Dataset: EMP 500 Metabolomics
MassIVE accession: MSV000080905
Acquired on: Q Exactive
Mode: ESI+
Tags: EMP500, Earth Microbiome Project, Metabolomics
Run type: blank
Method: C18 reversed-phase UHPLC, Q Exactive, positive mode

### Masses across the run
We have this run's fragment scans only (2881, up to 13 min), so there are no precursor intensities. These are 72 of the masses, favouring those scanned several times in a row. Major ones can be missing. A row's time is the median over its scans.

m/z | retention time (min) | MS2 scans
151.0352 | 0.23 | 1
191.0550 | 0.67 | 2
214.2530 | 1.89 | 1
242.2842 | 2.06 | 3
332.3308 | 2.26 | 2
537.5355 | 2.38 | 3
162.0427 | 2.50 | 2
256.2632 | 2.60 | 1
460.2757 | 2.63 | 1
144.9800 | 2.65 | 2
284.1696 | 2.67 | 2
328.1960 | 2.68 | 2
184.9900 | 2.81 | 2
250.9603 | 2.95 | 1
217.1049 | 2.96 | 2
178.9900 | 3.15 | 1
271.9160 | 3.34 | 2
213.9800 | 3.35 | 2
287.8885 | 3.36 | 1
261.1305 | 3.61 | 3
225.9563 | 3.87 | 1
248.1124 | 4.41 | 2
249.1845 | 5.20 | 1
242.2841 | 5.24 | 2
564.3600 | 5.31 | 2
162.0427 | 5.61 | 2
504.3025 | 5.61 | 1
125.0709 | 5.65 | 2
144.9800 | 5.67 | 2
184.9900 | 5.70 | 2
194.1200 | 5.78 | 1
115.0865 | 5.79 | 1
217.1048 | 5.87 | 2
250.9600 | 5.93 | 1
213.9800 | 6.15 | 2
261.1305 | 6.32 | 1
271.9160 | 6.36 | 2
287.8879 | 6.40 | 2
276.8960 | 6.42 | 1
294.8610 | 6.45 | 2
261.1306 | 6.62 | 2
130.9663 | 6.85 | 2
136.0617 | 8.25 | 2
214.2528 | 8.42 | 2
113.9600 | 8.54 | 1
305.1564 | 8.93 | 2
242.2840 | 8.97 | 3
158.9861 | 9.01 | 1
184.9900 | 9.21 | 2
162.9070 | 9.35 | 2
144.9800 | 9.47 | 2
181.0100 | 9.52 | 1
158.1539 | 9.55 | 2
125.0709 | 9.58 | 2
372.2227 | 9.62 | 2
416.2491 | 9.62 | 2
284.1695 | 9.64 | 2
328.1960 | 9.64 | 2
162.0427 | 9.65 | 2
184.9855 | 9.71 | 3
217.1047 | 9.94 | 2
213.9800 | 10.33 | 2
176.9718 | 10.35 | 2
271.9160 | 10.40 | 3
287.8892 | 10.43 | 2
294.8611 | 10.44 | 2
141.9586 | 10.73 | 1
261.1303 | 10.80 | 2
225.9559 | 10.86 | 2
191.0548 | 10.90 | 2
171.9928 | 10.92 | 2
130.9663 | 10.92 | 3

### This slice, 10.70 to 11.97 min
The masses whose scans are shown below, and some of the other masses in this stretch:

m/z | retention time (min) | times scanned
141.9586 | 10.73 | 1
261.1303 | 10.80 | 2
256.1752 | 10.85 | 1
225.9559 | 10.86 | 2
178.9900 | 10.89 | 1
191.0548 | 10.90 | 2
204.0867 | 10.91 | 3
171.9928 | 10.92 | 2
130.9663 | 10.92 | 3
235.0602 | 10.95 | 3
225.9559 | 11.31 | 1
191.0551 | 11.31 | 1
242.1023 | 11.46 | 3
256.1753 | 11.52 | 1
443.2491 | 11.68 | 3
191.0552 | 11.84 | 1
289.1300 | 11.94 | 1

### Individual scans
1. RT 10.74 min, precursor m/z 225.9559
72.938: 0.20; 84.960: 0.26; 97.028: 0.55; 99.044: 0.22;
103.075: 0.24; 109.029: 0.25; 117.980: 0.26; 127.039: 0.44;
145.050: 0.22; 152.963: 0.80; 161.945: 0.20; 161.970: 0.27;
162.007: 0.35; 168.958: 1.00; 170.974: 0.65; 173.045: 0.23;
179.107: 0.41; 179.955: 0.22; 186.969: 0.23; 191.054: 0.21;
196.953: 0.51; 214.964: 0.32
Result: Reads as inorganic or metal-containing ion.

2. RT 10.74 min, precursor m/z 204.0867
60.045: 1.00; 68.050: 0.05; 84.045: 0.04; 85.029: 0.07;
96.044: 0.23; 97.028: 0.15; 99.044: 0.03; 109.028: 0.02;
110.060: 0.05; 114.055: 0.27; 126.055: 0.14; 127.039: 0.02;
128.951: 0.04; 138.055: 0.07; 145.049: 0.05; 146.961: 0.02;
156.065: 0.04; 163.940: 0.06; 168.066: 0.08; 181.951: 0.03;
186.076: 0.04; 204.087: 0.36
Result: Level 3: related to the [M+H-H2O]+ ion of Glucosamine, NC1C(O)OC(CO)C(O)C1O, with +C2H2O (+42.0106 Da). That gives C8H14NO5+. The formula is firmer than the structure.
Peak assignments: 60.045 = C2H6NO+; 68.050 = C4H6N+; 84.045 = C4H6NO+; 85.029 = C4H5O2+; 96.044 = C5H6NO+; 97.028 = C5H5O2+; 99.044 = C5H7O2+; 109.028 = C6H5O2+; 110.060 = C6H8NO+ (C2H6O4 lost); 114.055 = C5H8NO2+ (C3H6O3 lost); 126.055 = C6H8NO2+ (C2H6O3 lost); 127.039 = C6H7O3+ (C2H7NO2 lost); 138.055 = C7H8NO2+; 145.049 = C6H9O4+ (C2H5NO lost); 156.065 = C7H10NO3+ (CH4O2 lost); 168.066 = C8H10NO3+ (2 H2O lost); 186.076 = C8H12NO4+ (H2O lost); 204.087 = precursor

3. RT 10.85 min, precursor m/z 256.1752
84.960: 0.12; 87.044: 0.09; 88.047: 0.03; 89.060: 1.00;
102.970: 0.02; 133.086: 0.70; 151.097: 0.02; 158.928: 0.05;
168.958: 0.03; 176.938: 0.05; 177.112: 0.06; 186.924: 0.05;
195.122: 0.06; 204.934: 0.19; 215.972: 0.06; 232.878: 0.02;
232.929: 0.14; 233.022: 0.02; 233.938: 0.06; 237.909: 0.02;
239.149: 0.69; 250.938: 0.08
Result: [M+NH4]+ of C10H22O6; probably pentaethylene glycol, OCCOCCOCCOCCOCCO or a near isomer. Likely class: Organooxygen compounds.
Ranked candidates for C10H22O6 [M+NH4]+: pentaethylene glycol, OCCOCCOCCOCCOCCO (0.41); none of these (0.59)
Peak assignments: 87.044 = C4H7O2+; 89.060 = C4H9O2+; 177.112 = C8H17O4+; 195.122 = C8H19O5+ (C2H7NO lost); 239.149 = C10H23O6+ (NH3 lost)

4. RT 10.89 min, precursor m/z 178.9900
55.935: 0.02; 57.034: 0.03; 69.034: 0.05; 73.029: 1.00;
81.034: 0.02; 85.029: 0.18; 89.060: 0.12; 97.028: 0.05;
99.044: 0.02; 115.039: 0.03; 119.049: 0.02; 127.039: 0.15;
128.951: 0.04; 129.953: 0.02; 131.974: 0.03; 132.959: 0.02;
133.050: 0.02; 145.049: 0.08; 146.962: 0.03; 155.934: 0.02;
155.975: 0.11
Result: No confident formula. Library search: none.

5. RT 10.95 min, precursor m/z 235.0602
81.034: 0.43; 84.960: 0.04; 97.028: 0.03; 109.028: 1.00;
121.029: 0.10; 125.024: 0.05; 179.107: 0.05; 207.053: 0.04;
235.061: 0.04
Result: [M+H]+ of C12H10O5; a weak lead is Cirsiumaldehyde, O=Cc1ccc(COCc2ccc(C=O)o2)o1 or something close to it.
Ranked candidates for C12H10O5 [M+H]+: Cirsiumaldehyde, O=Cc1ccc(COCc2ccc(C=O)o2)o1 (0.29); none of these (0.71)
Peak assignments: 81.034 = C5H5O+; 109.028 = C6H5O2+; 121.029 = C7H5O2+; 125.024 = C6H5O3+; 235.061 = precursor

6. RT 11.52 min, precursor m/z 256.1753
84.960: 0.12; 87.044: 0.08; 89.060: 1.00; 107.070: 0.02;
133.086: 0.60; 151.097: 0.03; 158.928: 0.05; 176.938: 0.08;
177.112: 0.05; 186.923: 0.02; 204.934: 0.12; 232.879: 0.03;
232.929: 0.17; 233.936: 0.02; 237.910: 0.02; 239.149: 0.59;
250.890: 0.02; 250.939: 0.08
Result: [M+NH4]+ of C10H22O6; probably pentaethylene glycol, OCCOCCOCCOCCOCCO or a near isomer. Likely class: Organooxygen compounds.
Ranked candidates for C10H22O6 [M+NH4]+: pentaethylene glycol, OCCOCCOCCOCCOCCO (0.41); none of these (0.59)
Peak assignments: 87.044 = C4H7O2+; 89.060 = C4H9O2+; 177.112 = C8H17O4+; 239.149 = C10H23O6+ (NH3 lost)

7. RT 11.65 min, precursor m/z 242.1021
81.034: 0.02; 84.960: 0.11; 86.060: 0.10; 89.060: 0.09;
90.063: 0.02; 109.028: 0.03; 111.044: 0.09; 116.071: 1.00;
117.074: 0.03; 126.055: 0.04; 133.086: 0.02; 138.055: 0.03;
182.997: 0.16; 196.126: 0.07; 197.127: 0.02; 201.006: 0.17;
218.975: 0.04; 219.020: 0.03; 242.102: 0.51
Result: Tentative composition C11H16NO5+.
Peak assignments: 86.060 = C4H8NO+; 89.060 = C4H9O2+; 111.044 = C6H7O2+; 116.071 = C5H10NO2+; 242.102 = precursor

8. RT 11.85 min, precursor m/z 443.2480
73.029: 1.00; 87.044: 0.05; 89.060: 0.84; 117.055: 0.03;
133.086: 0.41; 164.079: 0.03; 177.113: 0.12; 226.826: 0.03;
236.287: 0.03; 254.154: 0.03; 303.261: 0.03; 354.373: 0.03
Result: C19H39O11+; most likely C19H38O11 as [M+H]+. No structure assigned.
Ranked candidates for C19H38O11 [M+H]+: O=COCCOCCOCCOCCOCCOCCOCCOCCOCCO (in silico) (0.17); O=C(O)CCOCCOCCOCCOCCOCCOCCOCCOCCO (0.05); none of these (0.78)
Peak assignments: 73.029 = C3H5O2+; 87.044 = C4H7O2+; 89.060 = C4H9O2+; 177.113 = C8H17O4+

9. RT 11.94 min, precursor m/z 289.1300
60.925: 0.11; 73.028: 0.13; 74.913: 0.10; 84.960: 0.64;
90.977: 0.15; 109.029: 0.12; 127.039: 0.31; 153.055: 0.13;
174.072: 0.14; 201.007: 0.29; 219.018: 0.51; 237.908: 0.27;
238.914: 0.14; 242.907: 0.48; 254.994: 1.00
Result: By mass alone: 127.039 C6H7O3+, 109.029 C6H5O2+, 73.028 C3H5O2+. No confident formula. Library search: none.

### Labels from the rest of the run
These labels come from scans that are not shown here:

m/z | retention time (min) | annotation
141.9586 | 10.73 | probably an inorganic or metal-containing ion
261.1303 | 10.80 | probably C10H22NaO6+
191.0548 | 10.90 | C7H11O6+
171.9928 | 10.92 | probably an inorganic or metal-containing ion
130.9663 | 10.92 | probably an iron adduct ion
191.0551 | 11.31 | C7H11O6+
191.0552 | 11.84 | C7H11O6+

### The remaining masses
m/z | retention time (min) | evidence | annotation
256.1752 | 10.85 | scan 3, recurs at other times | likely pentaethylene glycol or an isomer, C10H22O6 [M+NH4]+, usually a lab contaminant (perhaps background, or a peak's tail)
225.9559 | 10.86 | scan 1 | probably an inorganic or metal-containing ion
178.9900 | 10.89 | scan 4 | unknown
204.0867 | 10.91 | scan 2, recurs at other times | C8H14NO5+ (perhaps background, or a peak's tail)
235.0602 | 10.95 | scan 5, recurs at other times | tentatively Cirsiumaldehyde or an isomer, C12H10O5 [M+H]+ (perhaps background, or a peak's tail)
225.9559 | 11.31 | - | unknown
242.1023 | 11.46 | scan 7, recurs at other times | tentatively C11H16NO5+ (perhaps background, or a peak's tail)
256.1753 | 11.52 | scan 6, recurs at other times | likely pentaethylene glycol or an isomer, C10H22O6 [M+NH4]+, usually a lab contaminant (perhaps background, or a peak's tail)
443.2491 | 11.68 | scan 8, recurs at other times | probably C19H38O11 [M+H]+ (perhaps background, or a peak's tail)
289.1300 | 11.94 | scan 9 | unknown